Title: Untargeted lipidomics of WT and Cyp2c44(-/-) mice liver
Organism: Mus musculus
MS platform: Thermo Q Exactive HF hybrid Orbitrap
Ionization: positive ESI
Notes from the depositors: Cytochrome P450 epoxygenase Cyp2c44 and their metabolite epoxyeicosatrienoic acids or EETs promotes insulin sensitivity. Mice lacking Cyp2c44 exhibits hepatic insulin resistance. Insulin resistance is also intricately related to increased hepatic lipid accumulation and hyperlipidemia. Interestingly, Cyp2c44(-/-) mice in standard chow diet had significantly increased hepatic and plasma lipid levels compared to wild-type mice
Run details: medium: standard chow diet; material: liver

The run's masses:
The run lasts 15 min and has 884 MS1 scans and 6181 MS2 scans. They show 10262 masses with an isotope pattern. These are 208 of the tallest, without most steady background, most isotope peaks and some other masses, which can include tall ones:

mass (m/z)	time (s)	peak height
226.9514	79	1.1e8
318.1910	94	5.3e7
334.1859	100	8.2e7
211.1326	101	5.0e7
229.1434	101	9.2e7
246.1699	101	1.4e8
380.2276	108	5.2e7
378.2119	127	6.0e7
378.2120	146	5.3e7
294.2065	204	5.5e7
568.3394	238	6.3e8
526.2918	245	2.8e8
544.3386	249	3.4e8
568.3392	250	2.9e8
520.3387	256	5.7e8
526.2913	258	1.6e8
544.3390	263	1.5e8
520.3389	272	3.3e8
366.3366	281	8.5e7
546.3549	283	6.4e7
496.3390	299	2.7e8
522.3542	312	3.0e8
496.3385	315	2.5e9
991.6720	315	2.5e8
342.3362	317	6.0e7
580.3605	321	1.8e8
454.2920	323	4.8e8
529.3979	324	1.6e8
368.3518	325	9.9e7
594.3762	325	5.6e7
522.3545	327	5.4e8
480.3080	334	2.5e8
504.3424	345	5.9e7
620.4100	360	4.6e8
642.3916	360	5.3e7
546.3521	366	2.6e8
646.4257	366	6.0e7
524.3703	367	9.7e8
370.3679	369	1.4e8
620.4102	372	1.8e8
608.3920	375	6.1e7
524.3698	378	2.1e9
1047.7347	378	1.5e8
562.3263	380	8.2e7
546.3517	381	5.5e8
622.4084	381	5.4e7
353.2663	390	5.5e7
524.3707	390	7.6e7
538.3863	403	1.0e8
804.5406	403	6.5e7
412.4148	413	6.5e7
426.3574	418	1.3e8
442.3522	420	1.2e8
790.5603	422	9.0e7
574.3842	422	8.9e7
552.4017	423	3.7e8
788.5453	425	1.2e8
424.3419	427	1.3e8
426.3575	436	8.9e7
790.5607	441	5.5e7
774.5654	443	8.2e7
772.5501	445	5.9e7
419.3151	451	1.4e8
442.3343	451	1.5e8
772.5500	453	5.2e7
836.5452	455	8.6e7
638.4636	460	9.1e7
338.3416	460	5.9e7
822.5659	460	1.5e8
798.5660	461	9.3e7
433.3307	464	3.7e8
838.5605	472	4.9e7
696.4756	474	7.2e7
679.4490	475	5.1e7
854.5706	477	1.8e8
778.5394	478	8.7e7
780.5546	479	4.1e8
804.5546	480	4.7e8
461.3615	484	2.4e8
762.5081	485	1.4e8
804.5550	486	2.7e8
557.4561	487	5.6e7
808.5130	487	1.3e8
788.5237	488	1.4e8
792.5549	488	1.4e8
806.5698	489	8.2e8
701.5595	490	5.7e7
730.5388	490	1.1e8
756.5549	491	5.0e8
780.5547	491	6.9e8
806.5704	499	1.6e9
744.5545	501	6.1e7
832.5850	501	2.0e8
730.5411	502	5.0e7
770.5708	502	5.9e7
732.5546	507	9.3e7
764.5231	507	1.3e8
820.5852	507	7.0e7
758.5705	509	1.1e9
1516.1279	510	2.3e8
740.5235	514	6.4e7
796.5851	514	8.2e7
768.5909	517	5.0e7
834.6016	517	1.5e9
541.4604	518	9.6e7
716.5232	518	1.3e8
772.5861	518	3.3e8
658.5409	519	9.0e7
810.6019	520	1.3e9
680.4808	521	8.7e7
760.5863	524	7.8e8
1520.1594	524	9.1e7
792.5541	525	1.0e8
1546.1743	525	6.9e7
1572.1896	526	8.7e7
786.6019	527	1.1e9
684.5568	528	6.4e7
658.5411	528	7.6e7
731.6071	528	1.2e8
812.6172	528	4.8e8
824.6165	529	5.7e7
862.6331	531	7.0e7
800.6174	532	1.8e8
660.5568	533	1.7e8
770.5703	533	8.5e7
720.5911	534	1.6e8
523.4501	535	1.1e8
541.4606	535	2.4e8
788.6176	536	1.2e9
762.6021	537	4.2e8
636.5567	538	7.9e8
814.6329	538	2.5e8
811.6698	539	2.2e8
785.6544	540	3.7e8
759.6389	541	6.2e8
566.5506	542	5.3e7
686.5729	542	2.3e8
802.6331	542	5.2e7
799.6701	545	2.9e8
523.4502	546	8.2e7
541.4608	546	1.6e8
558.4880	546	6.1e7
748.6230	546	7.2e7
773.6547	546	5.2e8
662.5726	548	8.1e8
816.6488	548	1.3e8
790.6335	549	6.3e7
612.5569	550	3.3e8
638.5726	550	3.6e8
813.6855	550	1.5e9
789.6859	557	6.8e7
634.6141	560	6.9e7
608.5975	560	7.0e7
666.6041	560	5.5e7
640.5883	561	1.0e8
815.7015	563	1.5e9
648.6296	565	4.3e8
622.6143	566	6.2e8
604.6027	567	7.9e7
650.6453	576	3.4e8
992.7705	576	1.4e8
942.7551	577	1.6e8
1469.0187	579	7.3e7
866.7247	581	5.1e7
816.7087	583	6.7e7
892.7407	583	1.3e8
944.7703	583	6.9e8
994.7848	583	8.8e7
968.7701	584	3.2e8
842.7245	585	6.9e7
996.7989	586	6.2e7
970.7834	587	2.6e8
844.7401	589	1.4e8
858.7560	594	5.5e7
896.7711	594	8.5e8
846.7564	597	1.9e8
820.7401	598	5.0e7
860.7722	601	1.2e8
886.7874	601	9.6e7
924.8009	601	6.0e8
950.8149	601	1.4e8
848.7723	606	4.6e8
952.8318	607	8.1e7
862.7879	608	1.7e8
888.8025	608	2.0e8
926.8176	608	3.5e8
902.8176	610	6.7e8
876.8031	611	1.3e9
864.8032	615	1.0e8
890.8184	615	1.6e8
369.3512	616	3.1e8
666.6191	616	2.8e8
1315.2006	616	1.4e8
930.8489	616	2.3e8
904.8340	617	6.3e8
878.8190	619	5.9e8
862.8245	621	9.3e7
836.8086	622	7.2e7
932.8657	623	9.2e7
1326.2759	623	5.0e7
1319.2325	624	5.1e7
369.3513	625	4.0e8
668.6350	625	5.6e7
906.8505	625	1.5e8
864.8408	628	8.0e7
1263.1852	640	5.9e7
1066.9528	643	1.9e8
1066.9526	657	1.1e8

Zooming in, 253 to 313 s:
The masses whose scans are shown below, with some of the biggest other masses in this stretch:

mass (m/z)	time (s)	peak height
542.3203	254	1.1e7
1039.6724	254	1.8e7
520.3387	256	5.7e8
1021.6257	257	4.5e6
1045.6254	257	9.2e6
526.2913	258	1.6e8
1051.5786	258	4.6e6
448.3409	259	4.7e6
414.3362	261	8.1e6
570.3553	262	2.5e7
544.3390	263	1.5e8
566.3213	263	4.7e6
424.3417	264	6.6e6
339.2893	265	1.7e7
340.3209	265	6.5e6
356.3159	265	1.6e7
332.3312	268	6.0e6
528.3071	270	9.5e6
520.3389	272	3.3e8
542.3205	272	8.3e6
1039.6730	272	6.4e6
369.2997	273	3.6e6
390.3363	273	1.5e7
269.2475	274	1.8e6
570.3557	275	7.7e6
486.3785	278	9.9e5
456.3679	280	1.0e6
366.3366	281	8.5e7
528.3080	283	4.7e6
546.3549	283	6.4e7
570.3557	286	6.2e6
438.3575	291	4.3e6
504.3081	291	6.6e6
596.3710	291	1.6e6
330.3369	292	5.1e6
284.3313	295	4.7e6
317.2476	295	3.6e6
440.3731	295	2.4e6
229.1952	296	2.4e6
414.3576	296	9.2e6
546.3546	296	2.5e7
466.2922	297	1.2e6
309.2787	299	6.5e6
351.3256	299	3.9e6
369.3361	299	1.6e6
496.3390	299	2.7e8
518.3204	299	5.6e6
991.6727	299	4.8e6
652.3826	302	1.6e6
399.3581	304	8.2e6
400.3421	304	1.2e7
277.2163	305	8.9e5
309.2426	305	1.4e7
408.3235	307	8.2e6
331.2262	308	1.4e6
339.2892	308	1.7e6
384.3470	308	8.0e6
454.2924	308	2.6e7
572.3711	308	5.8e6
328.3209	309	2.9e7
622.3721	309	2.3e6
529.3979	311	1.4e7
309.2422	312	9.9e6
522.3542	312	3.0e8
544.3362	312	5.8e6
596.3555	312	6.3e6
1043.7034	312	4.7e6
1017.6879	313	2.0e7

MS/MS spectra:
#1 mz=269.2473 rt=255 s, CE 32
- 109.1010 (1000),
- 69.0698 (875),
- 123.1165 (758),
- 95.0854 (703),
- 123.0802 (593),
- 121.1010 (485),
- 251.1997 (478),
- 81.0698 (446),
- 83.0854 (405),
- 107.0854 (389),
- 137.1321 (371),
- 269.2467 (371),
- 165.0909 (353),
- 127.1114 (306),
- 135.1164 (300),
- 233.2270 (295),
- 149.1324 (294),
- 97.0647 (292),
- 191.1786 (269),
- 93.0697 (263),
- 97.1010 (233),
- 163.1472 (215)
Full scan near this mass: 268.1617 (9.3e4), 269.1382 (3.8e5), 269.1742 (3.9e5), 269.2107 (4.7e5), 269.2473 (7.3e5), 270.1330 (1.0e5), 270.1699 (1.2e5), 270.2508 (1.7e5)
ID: Likely formula C17H32O2 ([M+H]+, ion C17H33O2+). (p = 0.83) The spectrum may be mixed.
Peaks: m/z 69.0698 C5H9+ | m/z 81.0698 C6H9+ | m/z 83.0854 C6H11+ | m/z 93.0697 C7H9+ | m/z 95.0854 C7H11+ | m/z 97.0647 C6H9O+ | m/z 97.1010 C7H13+ | m/z 107.0854 C8H11+ | m/z 109.1010 C8H13+ | m/z 127.1114 C8H15O+ | m/z 135.1164 C10H15+ | m/z 137.1321 C10H17+ | m/z 191.1786 C14H23+ | m/z 233.2270 C17H29+ (loss of 2 H2O) | m/z 269.2467 precursor
Structure candidates for C17H32O2 [M+H]+, most likely first: CC(O)CC1C(C)(O)CCC2C(C)(C)CCCC21C 0.16 | not listed 0.84

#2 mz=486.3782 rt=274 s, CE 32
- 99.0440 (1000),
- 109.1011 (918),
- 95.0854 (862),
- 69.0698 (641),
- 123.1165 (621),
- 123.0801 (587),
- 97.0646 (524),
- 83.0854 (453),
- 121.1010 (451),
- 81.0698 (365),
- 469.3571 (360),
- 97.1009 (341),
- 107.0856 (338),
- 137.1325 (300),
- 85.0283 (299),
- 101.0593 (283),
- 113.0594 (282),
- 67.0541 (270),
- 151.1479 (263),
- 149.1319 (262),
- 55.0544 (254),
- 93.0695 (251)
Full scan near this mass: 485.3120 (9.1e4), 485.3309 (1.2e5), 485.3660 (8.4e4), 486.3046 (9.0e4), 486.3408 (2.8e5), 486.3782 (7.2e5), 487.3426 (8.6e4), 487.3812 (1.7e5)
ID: Likely formula C27H48O6 ([M+NH4]+, ion C27H52NO6+). (p = 0.85).
Peaks: m/z 55.0544 C4H7+ | m/z 67.0541 C5H7+ | m/z 69.0698 C5H9+ | m/z 81.0698 C6H9+ | m/z 83.0854 C6H11+ | m/z 85.0283 C4H5O2+ | m/z 93.0695 C7H9+ | m/z 95.0854 C7H11+ | m/z 97.0646 C6H9O+ | m/z 97.1009 C7H13+ | m/z 99.0440 C5H7O2+ | m/z 101.0593 C5H9O2+ | m/z 107.0856 C8H11+ | m/z 109.1011 C8H13+ | m/z 113.0594 C6H9O2+ | m/z 137.1325 C10H17+ | m/z 149.1319 C11H17+ | m/z 151.1479 C11H19+

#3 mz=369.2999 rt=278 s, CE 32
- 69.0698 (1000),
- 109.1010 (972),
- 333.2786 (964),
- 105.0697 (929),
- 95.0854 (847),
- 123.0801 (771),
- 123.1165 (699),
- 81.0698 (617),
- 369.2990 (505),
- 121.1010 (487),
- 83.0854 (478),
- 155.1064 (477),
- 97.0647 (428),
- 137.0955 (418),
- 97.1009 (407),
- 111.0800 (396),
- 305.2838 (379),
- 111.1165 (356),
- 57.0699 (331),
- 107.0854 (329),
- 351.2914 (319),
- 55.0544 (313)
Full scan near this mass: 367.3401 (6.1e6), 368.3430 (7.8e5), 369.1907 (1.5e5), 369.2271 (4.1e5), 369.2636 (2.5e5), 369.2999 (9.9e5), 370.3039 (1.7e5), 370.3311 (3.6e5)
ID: Likely formula C22H40O4 ([M+H]+, ion C22H41O4+). (p = 0.80) The spectrum may be mixed.
Peaks: m/z 55.0544 C4H7+ | m/z 57.0699 C4H9+ | m/z 69.0698 C5H9+ | m/z 81.0698 C6H9+ | m/z 83.0854 C6H11+ | m/z 95.0854 C7H11+ | m/z 97.0647 C6H9O+ | m/z 97.1009 C7H13+ | m/z 105.0697 C8H9+ | m/z 107.0854 C8H11+ | m/z 109.1010 C8H13+ | m/z 111.0800 C7H11O+ | m/z 111.1165 C8H15+ | m/z 137.0955 C9H13O+ | m/z 155.1064 C9H15O2+ | m/z 305.2838 C21H37O+ (loss of CH2O2 + H2O) | m/z 333.2786 C22H37O2+ (loss of 2 H2O) | m/z 369.2990 precursor

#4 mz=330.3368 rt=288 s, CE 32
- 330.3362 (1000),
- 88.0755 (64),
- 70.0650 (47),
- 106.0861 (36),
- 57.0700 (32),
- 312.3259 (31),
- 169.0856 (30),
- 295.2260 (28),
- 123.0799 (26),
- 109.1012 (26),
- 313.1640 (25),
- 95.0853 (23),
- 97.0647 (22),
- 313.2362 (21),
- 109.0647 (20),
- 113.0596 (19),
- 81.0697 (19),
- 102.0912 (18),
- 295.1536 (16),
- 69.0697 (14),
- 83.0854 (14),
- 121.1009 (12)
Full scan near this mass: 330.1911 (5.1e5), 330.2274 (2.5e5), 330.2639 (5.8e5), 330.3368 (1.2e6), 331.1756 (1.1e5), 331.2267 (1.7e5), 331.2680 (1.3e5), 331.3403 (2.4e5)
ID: Ion formula probably C20H44NO2+. (p = 0.80) The spectrum may be mixed.
Peaks: m/z 57.0700 C4H9+ | m/z 69.0697 C5H9+ | m/z 70.0650 C4H8N+ | m/z 81.0697 C6H9+ | m/z 83.0854 C6H11+ | m/z 88.0755 C4H10NO+ | m/z 95.0853 C7H11+ | m/z 97.0647 C6H9O+ | m/z 102.0912 C5H12NO+ | m/z 106.0861 C4H12NO2+ | m/z 109.1012 C8H13+ | m/z 312.3259 C20H42NO+ (loss of H2O) | m/z 330.3362 precursor

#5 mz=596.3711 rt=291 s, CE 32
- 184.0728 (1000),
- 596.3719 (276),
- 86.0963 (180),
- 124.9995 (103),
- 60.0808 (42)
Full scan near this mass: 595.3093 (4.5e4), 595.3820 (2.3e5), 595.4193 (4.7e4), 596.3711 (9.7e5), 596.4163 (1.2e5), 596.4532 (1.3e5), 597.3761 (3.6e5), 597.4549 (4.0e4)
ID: Lipid LPC 24:6 (C32H54NO7P, [M+H]+), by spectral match.
Peaks: m/z 86.0963 C5H12N+ | m/z 124.9995 C2H6O4P+ | m/z 184.0728 C5H15NO4P+ | m/z 596.3719 precursor

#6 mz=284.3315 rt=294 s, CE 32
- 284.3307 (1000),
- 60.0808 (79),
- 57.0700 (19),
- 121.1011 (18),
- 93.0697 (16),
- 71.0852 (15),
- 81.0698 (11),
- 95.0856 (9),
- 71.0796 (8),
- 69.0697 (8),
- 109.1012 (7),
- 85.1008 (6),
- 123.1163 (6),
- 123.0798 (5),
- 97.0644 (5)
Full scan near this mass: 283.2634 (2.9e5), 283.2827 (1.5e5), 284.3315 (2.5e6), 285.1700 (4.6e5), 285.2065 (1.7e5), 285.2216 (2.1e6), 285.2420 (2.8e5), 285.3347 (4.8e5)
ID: The ion is C19H42N+. (p = 1.00). Class: Organonitrogen compounds.
Peaks: m/z 57.0700 C4H9+ | m/z 60.0808 C3H10N+ | m/z 69.0697 C5H9+ | m/z 71.0852 C5H11+ | m/z 85.1008 C6H13+ | m/z 284.3307 precursor

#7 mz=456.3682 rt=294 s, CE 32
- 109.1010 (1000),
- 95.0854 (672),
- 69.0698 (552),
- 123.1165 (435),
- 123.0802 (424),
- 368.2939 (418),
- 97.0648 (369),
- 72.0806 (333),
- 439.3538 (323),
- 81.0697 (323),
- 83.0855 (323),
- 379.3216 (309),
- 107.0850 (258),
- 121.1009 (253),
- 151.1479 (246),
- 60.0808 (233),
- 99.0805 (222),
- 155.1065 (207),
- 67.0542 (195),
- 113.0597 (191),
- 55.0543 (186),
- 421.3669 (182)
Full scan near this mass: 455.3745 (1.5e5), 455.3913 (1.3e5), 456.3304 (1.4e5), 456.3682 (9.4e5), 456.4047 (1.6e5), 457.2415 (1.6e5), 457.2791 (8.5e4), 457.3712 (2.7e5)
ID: Level 4: C26H49NO5 | [M+H]+.
Peaks: m/z 55.0543 C4H7+ | m/z 60.0808 C3H10N+ | m/z 67.0542 C5H7+ | m/z 69.0698 C5H9+ | m/z 72.0806 C4H10N+ | m/z 81.0697 C6H9+ | m/z 83.0855 C6H11+ | m/z 95.0854 C7H11+ | m/z 97.0648 C6H9O+ | m/z 99.0805 C6H11O+ | m/z 107.0850 C8H11+ | m/z 109.1010 C8H13+ | m/z 113.0597 C6H9O2+ | m/z 151.1479 C11H19+ | m/z 155.1065 C9H15O2+ | m/z 368.2939 C25H38NO+ | m/z 379.3216 C24H43O3+ (loss of C2H7NO2)

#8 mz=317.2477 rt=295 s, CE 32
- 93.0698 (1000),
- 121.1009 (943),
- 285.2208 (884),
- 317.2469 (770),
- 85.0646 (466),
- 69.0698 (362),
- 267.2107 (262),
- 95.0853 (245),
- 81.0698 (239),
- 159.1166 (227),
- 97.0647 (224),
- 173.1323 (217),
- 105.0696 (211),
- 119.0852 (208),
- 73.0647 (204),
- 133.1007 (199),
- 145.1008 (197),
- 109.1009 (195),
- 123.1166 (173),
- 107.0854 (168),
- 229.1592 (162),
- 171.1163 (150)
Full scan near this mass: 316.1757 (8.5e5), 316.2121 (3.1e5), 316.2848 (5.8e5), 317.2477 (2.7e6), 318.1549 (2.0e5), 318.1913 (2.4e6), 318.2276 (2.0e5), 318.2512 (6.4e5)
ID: The ion is C21H33O2+. (p = 1.00).
Peaks: m/z 69.0698 C5H9+ | m/z 73.0647 C4H9O+ | m/z 81.0698 C6H9+ | m/z 85.0646 C5H9O+ | m/z 93.0698 C7H9+ | m/z 95.0853 C7H11+ | m/z 97.0647 C6H9O+ | m/z 105.0696 C8H9+ | m/z 107.0854 C8H11+ | m/z 109.1009 C8H13+ | m/z 119.0852 C9H11+ | m/z 133.1007 C10H13+ | m/z 145.1008 C11H13+ | m/z 159.1166 C12H15+ | m/z 171.1163 C13H15+ | m/z 173.1323 C13H17+ | m/z 229.1592 C16H21O+ (loss of C5H12O) | m/z 267.2107 C20H27+ | m/z 285.2208 C20H29O+ (loss of CH4O) | m/z 317.2469 precursor

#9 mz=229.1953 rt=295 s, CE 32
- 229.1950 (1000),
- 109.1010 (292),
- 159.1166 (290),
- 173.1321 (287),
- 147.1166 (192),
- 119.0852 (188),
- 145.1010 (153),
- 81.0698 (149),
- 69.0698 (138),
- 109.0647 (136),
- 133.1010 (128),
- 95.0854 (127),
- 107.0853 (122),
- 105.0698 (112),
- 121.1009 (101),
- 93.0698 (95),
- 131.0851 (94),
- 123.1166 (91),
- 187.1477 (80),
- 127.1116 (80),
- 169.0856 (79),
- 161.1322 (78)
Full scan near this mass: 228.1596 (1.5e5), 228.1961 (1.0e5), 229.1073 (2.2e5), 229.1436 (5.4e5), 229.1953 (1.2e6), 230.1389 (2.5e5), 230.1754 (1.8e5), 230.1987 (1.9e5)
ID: The ion is C17H25+. (p = 0.99).
Peaks: m/z 69.0698 C5H9+ | m/z 81.0698 C6H9+ | m/z 93.0698 C7H9+ | m/z 95.0854 C7H11+ | m/z 105.0698 C8H9+ | m/z 107.0853 C8H11+ | m/z 109.1010 C8H13+ | m/z 119.0852 C9H11+ | m/z 131.0851 C10H11+ (loss of C7H14) | m/z 133.1010 C10H13+ (loss of C7H12) | m/z 145.1010 C11H13+ (loss of C6H12) | m/z 147.1166 C11H15+ (loss of C6H10) | m/z 159.1166 C12H15+ (loss of C5H10) | m/z 161.1322 C12H17+ (loss of C5H8) | m/z 173.1321 C13H17+ (loss of C4H8) | m/z 187.1477 C14H19+ (loss of C3H6) | m/z 229.1950 precursor

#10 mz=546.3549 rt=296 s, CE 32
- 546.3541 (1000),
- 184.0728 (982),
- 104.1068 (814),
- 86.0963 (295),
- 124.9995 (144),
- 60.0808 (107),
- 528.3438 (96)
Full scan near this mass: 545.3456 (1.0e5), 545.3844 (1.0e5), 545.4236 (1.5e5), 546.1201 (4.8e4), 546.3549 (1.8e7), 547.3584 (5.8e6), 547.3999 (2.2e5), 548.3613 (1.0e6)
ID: Fragments are those of a lysophosphatidylcholine. Mass fits LPC 20:3, C28H52NO7P, as [M+H]+.
Peaks: m/z 60.0808 C3H10N+ | m/z 86.0963 C5H12N+ | m/z 104.1068 C5H14NO+ | m/z 124.9995 C2H6O4P+ | m/z 184.0728 C5H15NO4P+ | m/z 528.3438 C28H51NO6P+ (loss of H2O) | m/z 546.3541 precursor

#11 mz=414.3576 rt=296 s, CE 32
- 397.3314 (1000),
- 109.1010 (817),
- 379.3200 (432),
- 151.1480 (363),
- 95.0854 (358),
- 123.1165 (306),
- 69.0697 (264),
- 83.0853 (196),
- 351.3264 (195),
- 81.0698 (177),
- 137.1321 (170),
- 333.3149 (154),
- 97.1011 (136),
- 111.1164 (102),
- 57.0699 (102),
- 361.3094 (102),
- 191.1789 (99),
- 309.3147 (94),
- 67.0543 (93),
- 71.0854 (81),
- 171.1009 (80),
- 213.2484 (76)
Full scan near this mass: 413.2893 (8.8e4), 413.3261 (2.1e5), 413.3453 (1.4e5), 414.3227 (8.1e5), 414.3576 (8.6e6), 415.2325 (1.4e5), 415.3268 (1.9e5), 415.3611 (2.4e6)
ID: The ion is C24H48NO4+. (p = 0.99).
Peaks: m/z 57.0699 C4H9+ | m/z 67.0543 C5H7+ | m/z 69.0697 C5H9+ | m/z 71.0854 C5H11+ | m/z 81.0698 C6H9+ | m/z 83.0853 C6H11+ | m/z 95.0854 C7H11+ | m/z 97.1011 C7H13+ | m/z 109.1010 C8H13+ | m/z 111.1164 C8H15+ | m/z 137.1321 C10H17+ | m/z 151.1480 C11H19+ | m/z 171.1009 C9H15O3+ | m/z 191.1789 C14H23+ | m/z 309.3147 C21H41O+ | m/z 333.3149 C23H41O+ | m/z 351.3264 C23H43O2+ (loss of CH5NO2) | m/z 361.3094 C24H41O2+ (loss of 2 H2O + NH3) | m/z 379.3200 C24H43O3+ (loss of H2O + NH3) | m/z 397.3314 C24H45O4+ (loss of NH3)

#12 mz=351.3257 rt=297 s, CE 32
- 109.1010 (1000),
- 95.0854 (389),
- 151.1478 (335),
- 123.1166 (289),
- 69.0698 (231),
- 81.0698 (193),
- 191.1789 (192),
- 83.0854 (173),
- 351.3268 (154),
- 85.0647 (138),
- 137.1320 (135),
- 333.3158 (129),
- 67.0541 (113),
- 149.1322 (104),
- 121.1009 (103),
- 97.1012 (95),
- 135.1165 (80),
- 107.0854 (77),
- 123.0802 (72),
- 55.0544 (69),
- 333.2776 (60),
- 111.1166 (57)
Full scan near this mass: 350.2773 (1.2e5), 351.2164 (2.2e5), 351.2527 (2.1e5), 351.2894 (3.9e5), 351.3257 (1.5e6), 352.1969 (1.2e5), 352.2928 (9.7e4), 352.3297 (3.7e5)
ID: Elutes with scan 11, whose fragments include this mass, so it may be a piece formed before the scan. From this scan alone: Ion formula probably C23H43O2+. (p = 0.79).
Peaks: m/z 55.0544 C4H7+ | m/z 67.0541 C5H7+ | m/z 69.0698 C5H9+ | m/z 81.0698 C6H9+ | m/z 83.0854 C6H11+ | m/z 85.0647 C5H9O+ | m/z 95.0854 C7H11+ | m/z 97.1012 C7H13+ | m/z 107.0854 C8H11+ | m/z 109.1010 C8H13+ | m/z 111.1166 C8H15+ | m/z 135.1165 C10H15+ | m/z 137.1320 C10H17+ | m/z 149.1322 C11H17+ | m/z 151.1478 C11H19+ | m/z 191.1789 C14H23+ | m/z 333.3158 C23H41O+ (loss of H2O) | m/z 351.3268 precursor

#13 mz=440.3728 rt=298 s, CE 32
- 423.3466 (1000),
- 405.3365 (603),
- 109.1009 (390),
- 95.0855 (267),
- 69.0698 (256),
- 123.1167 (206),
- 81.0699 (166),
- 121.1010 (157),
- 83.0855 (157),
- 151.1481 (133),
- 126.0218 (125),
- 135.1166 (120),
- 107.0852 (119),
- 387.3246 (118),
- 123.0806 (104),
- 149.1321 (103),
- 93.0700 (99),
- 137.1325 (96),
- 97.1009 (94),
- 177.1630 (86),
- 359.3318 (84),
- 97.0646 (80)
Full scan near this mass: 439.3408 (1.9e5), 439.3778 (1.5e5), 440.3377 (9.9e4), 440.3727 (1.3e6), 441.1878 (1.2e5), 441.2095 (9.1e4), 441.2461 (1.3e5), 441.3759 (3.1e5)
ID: The ion is C26H50NO4+. (p = 0.99).
Peaks: m/z 69.0698 C5H9+ | m/z 81.0699 C6H9+ | m/z 83.0855 C6H11+ | m/z 93.0700 C7H9+ | m/z 95.0855 C7H11+ | m/z 97.0646 C6H9O+ | m/z 97.1009 C7H13+ | m/z 107.0852 C8H11+ | m/z 109.1009 C8H13+ | m/z 135.1166 C10H15+ | m/z 137.1325 C10H17+ | m/z 149.1321 C11H17+ | m/z 151.1481 C11H19+ | m/z 177.1630 C13H21+ | m/z 359.3318 C25H43O+ | m/z 387.3246 C26H43O2+ (loss of 2 H2O + NH3) | m/z 405.3365 C26H45O3+ (loss of H2O + NH3) | m/z 423.3466 C26H47O4+ (loss of NH3)

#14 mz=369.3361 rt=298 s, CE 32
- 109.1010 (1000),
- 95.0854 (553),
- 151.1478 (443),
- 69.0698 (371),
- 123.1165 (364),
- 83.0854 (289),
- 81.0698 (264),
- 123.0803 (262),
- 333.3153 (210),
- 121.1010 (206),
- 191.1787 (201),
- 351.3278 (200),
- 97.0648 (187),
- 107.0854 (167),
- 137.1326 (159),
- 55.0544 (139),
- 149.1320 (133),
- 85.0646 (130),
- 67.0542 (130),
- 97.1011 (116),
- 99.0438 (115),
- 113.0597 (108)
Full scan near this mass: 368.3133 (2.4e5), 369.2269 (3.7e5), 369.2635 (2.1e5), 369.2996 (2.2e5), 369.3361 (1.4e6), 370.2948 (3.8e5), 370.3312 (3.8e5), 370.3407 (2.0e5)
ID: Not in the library, but it fragments like FA 22:1 offset by +30.0106 = +CH2O. Likely C23H44O3, observed as [M+H]+. The scaffold is a hypothesis.
Peaks: m/z 55.0544 C4H7+ | m/z 67.0542 C5H7+ | m/z 69.0698 C5H9+ | m/z 81.0698 C6H9+ | m/z 83.0854 C6H11+ | m/z 85.0646 C5H9O+ | m/z 95.0854 C7H11+ | m/z 97.0648 C6H9O+ | m/z 97.1011 C7H13+ | m/z 107.0854 C8H11+ | m/z 109.1010 C8H13+ | m/z 113.0597 C6H9O2+ | m/z 137.1326 C10H17+ | m/z 149.1320 C11H17+ | m/z 151.1478 C11H19+ | m/z 191.1787 C14H23+ | m/z 333.3153 C23H41O+ (loss of 2 H2O)

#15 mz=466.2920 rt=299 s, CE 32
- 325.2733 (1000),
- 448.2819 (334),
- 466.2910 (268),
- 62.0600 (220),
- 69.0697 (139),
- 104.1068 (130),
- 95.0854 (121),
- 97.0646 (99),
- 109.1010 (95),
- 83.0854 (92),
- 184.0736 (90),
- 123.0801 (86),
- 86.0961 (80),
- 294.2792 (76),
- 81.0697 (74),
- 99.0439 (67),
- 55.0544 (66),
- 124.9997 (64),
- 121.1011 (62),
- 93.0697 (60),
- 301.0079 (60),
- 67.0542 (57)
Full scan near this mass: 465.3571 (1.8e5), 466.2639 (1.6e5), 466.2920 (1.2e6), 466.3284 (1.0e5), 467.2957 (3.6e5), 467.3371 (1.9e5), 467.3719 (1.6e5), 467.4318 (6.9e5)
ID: The ion is C22H45NO7P+. (p = 1.00). Class: Glycerophospholipids.
Peaks: m/z 55.0544 C4H7+ | m/z 62.0600 C2H8NO+ | m/z 67.0542 C5H7+ | m/z 69.0697 C5H9+ | m/z 81.0697 C6H9+ | m/z 83.0854 C6H11+ | m/z 86.0961 C5H12N+ | m/z 93.0697 C7H9+ | m/z 95.0854 C7H11+ | m/z 97.0646 C6H9O+ | m/z 99.0439 C5H7O2+ | m/z 104.1068 C5H14NO+ | m/z 109.1010 C8H13+ | m/z 124.9997 C2H6O4P+ | m/z 184.0736 C5H15NO4P+ | m/z 294.2792 C19H36NO+ | m/z 325.2733 C20H37O3+ | m/z 448.2819 C22H43NO6P+ (loss of H2O) | m/z 466.2910 precursor

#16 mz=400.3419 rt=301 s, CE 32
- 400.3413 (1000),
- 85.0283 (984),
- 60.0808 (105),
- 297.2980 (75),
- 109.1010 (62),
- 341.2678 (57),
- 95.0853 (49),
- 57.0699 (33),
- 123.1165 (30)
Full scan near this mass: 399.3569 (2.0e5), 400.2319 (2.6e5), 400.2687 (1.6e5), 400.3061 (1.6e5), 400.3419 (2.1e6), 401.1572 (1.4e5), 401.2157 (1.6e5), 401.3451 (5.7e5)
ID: The ion is C23H46NO4+. (p = 1.00). Class: Fatty Acyls.
Peaks: m/z 60.0808 C3H10N+ | m/z 85.0283 C4H5O2+ | m/z 95.0853 C7H11+ | m/z 109.1010 C8H13+ | m/z 341.2678 C20H37O4+ (loss of C3H9N) | m/z 400.3413 precursor

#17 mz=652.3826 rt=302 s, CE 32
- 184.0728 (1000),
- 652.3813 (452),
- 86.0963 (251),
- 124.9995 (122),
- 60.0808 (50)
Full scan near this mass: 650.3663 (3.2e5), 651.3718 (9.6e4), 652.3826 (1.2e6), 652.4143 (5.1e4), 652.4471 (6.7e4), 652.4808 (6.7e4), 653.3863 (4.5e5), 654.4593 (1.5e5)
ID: Ion formula probably C31H59NO11P+.
Peaks: m/z 60.0808 C3H10N+ | m/z 86.0963 C5H12N+ | m/z 124.9995 C2H6O4P+ | m/z 184.0728 C5H15NO4P+ | m/z 652.3813 precursor

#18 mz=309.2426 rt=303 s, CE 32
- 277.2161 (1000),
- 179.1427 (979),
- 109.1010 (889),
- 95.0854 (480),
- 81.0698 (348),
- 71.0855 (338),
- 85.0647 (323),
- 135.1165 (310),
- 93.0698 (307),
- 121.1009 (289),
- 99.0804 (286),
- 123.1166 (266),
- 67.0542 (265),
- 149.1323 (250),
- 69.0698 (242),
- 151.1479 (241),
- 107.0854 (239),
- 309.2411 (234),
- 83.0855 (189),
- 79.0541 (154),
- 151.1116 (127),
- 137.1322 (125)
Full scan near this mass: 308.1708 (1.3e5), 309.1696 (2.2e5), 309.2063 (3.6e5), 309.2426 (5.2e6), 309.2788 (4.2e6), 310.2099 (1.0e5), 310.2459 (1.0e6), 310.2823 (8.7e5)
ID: Tentatively the lipid FA 18:3;O methyl ester (C19H32O3, [M+H]+). (p = 0.52).
Peaks: m/z 67.0542 C5H7+ | m/z 69.0698 C5H9+ | m/z 71.0855 C5H11+ | m/z 79.0541 C6H7+ | m/z 81.0698 C6H9+ | m/z 83.0855 C6H11+ | m/z 85.0647 C5H9O+ | m/z 93.0698 C7H9+ | m/z 95.0854 C7H11+ | m/z 99.0804 C6H11O+ | m/z 107.0854 C8H11+ | m/z 109.1010 C8H13+ | m/z 135.1165 C10H15+ | m/z 137.1322 C10H17+ | m/z 149.1323 C11H17+ | m/z 151.1116 C10H15O+ | m/z 151.1479 C11H19+ | m/z 179.1427 C12H19O+ | m/z 277.2161 C18H29O2+ (loss of CH4O) | m/z 309.2411 precursor

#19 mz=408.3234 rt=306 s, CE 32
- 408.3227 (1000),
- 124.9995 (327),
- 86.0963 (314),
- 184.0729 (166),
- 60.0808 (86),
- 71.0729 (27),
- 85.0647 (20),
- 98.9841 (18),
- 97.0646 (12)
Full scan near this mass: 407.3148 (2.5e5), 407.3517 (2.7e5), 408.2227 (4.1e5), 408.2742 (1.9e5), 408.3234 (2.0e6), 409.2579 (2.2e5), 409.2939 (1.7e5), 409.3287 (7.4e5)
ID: Putatively Miltefosine (C21H46NO4P, [M+H]+): C(CCC)CCCCCCCCCCCCOP(=O)([O-])OCC[N+](C)(C)C Chain isomers are possible.
Peaks: m/z 60.0808 C3H10N+ | m/z 86.0963 C5H12N+ | m/z 98.9841 H4O4P+ | m/z 124.9995 C2H6O4P+ | m/z 184.0729 C5H15NO4P+ | m/z 408.3227 precursor

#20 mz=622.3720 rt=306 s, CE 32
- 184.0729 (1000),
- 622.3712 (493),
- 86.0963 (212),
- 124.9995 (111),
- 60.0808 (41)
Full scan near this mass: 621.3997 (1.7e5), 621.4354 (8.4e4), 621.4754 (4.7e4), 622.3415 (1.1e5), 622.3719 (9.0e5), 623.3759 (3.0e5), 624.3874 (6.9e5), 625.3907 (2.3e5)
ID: The ion is C30H57NO10P+. (p = 0.97). Class: Glycerophospholipids.
Peaks: m/z 60.0808 C3H10N+ | m/z 86.0963 C5H12N+ | m/z 124.9995 C2H6O4P+ | m/z 184.0729 C5H15NO4P+ | m/z 622.3712 precursor

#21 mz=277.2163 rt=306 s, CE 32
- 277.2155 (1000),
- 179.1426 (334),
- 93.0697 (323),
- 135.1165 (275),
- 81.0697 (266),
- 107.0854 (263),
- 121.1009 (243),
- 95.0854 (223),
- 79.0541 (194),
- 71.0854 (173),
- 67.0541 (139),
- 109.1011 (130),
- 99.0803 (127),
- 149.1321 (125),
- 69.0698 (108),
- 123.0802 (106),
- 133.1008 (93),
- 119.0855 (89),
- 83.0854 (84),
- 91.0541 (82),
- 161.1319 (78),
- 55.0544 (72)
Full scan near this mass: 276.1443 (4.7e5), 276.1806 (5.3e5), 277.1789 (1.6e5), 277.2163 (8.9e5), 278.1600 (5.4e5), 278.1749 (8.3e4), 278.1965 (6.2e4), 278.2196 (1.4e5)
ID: The ion is C18H29O2+. (p = 1.00).
Peaks: m/z 55.0544 C4H7+ | m/z 67.0541 C5H7+ | m/z 69.0698 C5H9+ | m/z 71.0854 C5H11+ | m/z 79.0541 C6H7+ | m/z 81.0697 C6H9+ | m/z 83.0854 C6H11+ | m/z 91.0541 C7H7+ | m/z 93.0697 C7H9+ | m/z 95.0854 C7H11+ | m/z 99.0803 C6H11O+ | m/z 107.0854 C8H11+ | m/z 109.1011 C8H13+ | m/z 119.0855 C9H11+ | m/z 133.1008 C10H13+ | m/z 135.1165 C10H15+ | m/z 149.1321 C11H17+ | m/z 161.1319 C12H17+ | m/z 179.1426 C12H19O+ (loss of C6H10O) | m/z 277.2155 precursor

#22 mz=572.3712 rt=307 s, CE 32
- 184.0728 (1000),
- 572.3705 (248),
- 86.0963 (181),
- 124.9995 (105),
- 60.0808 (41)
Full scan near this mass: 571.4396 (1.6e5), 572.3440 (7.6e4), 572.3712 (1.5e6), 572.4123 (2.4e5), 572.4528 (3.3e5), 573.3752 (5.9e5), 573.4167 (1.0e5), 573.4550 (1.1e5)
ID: lysophosphatidylcholine; LPC 22:4; C30H54NO7P; [M+H]+.
Peaks: m/z 60.0808 C3H10N+ | m/z 86.0963 C5H12N+ | m/z 124.9995 C2H6O4P+ | m/z 184.0728 C5H15NO4P+ | m/z 572.3705 precursor

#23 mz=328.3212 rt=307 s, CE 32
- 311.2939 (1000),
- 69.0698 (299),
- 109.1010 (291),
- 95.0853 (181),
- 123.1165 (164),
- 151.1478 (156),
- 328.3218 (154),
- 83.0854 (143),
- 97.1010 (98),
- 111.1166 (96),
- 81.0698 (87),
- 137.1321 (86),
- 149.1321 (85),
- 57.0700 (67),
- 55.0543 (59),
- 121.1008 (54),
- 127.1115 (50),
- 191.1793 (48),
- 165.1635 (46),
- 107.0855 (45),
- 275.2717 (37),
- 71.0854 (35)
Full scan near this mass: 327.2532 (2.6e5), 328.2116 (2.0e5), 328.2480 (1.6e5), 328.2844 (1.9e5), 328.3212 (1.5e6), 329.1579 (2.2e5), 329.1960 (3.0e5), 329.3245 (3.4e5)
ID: The ion is C20H42NO2+. (p = 1.00).
Peaks: m/z 55.0543 C4H7+ | m/z 57.0700 C4H9+ | m/z 69.0698 C5H9+ | m/z 81.0698 C6H9+ | m/z 83.0854 C6H11+ | m/z 95.0853 C7H11+ | m/z 97.1010 C7H13+ | m/z 107.0855 C8H11+ | m/z 109.1010 C8H13+ | m/z 111.1166 C8H15+ | m/z 127.1115 C8H15O+ | m/z 137.1321 C10H17+ | m/z 149.1321 C11H17+ | m/z 151.1478 C11H19+ | m/z 165.1635 C12H21+ | m/z 311.2939 C20H39O2+ (loss of NH3) | m/z 328.3218 precursor

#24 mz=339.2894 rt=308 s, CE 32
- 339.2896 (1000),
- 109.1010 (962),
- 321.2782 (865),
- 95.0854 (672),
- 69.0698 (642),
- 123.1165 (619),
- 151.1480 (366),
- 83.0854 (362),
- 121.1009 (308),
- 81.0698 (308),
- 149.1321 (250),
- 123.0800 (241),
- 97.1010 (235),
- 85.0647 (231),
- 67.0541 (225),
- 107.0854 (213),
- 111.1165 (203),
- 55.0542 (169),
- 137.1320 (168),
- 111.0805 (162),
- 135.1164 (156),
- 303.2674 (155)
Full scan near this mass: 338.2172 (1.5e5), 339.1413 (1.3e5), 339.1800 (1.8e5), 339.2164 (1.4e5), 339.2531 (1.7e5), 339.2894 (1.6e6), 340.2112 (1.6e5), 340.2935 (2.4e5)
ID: The ion is C21H39O3+. (p = 0.99).
Peaks: m/z 55.0542 C4H7+ | m/z 67.0541 C5H7+ | m/z 69.0698 C5H9+ | m/z 81.0698 C6H9+ | m/z 83.0854 C6H11+ | m/z 85.0647 C5H9O+ | m/z 95.0854 C7H11+ | m/z 97.1010 C7H13+ | m/z 107.0854 C8H11+ | m/z 109.1010 C8H13+ | m/z 111.0805 C7H11O+ | m/z 111.1165 C8H15+ | m/z 135.1164 C10H15+ | m/z 137.1320 C10H17+ | m/z 149.1321 C11H17+ | m/z 151.1480 C11H19+ | m/z 303.2674 C21H35O+ (loss of 2 H2O) | m/z 321.2782 C21H37O2+ (loss of H2O) | m/z 339.2896 precursor

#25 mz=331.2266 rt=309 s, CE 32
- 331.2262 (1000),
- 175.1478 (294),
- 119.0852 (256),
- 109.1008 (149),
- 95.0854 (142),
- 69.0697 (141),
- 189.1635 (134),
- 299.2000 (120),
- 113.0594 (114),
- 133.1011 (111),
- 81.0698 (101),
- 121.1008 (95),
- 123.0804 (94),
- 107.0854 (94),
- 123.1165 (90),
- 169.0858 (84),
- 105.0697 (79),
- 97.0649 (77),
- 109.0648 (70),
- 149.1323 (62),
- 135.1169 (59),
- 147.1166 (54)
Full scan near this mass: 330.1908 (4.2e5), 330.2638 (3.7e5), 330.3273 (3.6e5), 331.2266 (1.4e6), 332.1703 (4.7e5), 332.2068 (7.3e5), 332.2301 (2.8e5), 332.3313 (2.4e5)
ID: The ion is C21H31O3+. (p = 1.00). Class: Prenol lipids.
Peaks: m/z 69.0697 C5H9+ | m/z 81.0698 C6H9+ | m/z 95.0854 C7H11+ | m/z 97.0649 C6H9O+ | m/z 105.0697 C8H9+ | m/z 107.0854 C8H11+ | m/z 109.0648 C7H9O+ | m/z 109.1008 C8H13+ | m/z 113.0594 C6H9O2+ | m/z 119.0852 C9H11+ | m/z 133.1011 C10H13+ | m/z 135.1169 C10H15+ | m/z 147.1166 C11H15+ | m/z 149.1323 C11H17+ | m/z 169.0858 C9H13O3+ | m/z 175.1478 C13H19+ | m/z 189.1635 C14H21+ | m/z 299.2000 C20H27O2+ (loss of CH4O) | m/z 331.2262 precursor

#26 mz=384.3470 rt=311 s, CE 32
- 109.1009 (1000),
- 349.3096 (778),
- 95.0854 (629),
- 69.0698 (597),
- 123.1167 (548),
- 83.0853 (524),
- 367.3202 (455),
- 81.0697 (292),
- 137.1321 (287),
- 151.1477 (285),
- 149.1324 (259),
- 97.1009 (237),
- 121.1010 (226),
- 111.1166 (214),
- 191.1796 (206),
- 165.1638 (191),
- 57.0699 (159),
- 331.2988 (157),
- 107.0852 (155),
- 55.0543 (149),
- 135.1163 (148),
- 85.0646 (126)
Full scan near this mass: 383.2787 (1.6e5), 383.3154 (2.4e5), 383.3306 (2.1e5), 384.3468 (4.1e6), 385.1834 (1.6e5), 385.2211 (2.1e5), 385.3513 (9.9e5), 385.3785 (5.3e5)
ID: Level 3: related to FA 22:1 amide, with +CH2O2 (+46.0055 Da). Likely C23H45NO3, observed as [M+H]+. Treat the relationship as a lead only.
Peaks: m/z 55.0543 C4H7+ | m/z 57.0699 C4H9+ | m/z 69.0698 C5H9+ | m/z 81.0697 C6H9+ | m/z 83.0853 C6H11+ | m/z 95.0854 C7H11+ | m/z 97.1009 C7H13+ | m/z 107.0852 C8H11+ | m/z 109.1009 C8H13+ | m/z 111.1166 C8H15+ | m/z 135.1163 C10H15+ | m/z 137.1321 C10H17+ | m/z 149.1324 C11H17+ | m/z 191.1796 C14H23+ | m/z 349.3096 C23H41O2+ (loss of H2O + NH3) | m/z 367.3202 C23H43O3+ (loss of NH3)

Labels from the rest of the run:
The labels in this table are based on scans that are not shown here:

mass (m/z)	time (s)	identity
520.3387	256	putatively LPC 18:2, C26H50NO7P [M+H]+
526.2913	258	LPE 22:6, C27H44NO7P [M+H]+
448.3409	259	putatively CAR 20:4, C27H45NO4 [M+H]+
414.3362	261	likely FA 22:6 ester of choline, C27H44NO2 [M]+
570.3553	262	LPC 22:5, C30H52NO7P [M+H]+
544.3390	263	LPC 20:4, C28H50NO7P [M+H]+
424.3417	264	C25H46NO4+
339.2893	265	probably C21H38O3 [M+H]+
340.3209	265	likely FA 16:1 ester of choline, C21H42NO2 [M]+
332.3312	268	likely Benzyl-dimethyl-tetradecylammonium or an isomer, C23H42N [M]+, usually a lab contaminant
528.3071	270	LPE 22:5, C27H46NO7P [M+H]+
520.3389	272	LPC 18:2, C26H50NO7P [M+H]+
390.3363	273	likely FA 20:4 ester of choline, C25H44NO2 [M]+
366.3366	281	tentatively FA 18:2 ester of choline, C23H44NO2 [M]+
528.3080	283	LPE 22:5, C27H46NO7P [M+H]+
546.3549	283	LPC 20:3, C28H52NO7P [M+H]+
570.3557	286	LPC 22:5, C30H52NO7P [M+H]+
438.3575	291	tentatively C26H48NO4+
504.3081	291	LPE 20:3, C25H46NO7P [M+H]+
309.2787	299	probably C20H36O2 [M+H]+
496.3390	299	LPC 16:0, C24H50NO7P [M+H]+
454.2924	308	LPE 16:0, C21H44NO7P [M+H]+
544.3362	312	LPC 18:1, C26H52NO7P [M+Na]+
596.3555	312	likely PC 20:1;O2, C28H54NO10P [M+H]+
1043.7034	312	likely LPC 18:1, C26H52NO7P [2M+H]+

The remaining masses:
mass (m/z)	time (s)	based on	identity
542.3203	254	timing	probably [M+Na]+ of the molecule that gives 520.3387 (putatively LPC 18:2)
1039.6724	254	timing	probably [2M+H]+ of the molecule that gives 520.3387 (putatively LPC 18:2)
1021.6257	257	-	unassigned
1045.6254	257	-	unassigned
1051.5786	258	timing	probably [2M+H]+ of the molecule that gives 526.2913 (LPE 22:6)
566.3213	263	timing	probably [M+Na]+ of the molecule that gives 544.3390 (LPC 20:4)
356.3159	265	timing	probably [M+NH4]+ of the molecule that gives 339.2893 (C21H38O3)
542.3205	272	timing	probably [M+Na]+ of the molecule that gives 520.3389 (LPC 18:2)
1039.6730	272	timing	probably [2M+H]+ of the molecule that gives 520.3389 (LPC 18:2)
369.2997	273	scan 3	probably C22H40O4 [M+H]+ (the spectrum may be mixed)
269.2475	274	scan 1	probably C17H32O2 [M+H]+ (the spectrum may be mixed)
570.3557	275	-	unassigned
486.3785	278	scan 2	probably C27H48O6 [M+NH4]+
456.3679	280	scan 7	probably C26H49NO5 [M+H]+
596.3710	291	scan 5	putatively LPC 24:6, C32H54NO7P [M+H]+
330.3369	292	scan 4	tentatively C20H44NO2+ (the spectrum may be mixed)
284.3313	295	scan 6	C19H42N+
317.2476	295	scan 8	C21H33O2+
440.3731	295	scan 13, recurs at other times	C26H50NO4+ (perhaps background, or a peak's tail)
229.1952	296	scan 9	C17H25+
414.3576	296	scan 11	C24H48NO4+
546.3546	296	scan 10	LPC 20:3, C28H52NO7P [M+H]+
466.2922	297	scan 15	C22H45NO7P+
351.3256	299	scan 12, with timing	probably [M+H-H2O]+ of the molecule that gives 369.3361 (C23H44O3)
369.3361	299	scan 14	probably C23H44O3 [M+H]+
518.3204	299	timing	probably [M+Na]+ of the molecule that gives 496.3390 (LPC 16:0)
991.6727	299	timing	probably [2M+H]+ of the molecule that gives 496.3390 (LPC 16:0)
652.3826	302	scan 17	tentatively C31H59NO11P+
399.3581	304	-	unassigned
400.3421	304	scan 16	C23H46NO4+
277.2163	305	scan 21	C18H29O2+
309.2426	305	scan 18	tentatively FA 18:3;O methyl ester, C19H32O3 [M+H]+
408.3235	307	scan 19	putatively Miltefosine or an isomer, C21H46NO4P [M+H]+
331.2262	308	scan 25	C21H31O3+
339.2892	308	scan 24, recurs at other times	C21H39O3+ (perhaps background, or a peak's tail)
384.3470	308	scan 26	probably C23H45NO3 [M+H]+
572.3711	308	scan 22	LPC 22:4, C30H54NO7P [M+H]+
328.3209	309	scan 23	C20H42NO2+
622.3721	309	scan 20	C30H57NO10P+
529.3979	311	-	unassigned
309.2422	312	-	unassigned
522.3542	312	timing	probably [M+H]+ of the molecule that gives 544.3362 (LPC 18:1)
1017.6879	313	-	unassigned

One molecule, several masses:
- At 256 s, 3 masses probably come from one molecule, putatively LPC 18:2 (C26H50NO7P): 520.3387 [M+H]+, 542.3203 [M+Na]+ and 1039.6724 [2M+H]+.
- At 258 s, 2 masses probably come from one molecule, LPE 22:6 (C27H44NO7P): 526.2913 [M+H]+ and 1051.5786 [2M+H]+.
- At 263 s, 2 masses probably come from one molecule, LPC 20:4 (C28H50NO7P): 544.3390 [M+H]+ and 566.3213 [M+Na]+.
- At 265 s, 2 masses probably come from one molecule, C21H38O3: 339.2893 [M+H]+ and 356.3159 [M+NH4]+.
- At 272 s, 3 masses probably come from one molecule, LPC 18:2 (C26H50NO7P): 520.3389 [M+H]+, 542.3205 [M+Na]+ and 1039.6730 [2M+H]+.
- At 299 s, 3 masses probably come from one molecule, LPC 16:0 (C24H50NO7P): 496.3390 [M+H]+, 518.3204 [M+Na]+ and 991.6727 [2M+H]+.
- At 299 s, 2 masses probably come from one molecule, C23H44O3: 369.3361 [M+H]+ and 351.3256 [M+H-H2O]+.
- At 312 s, 2 masses probably come from one molecule, LPC 18:1 (C26H52NO7P): 544.3362 [M+Na]+ and 522.3542 [M+H]+.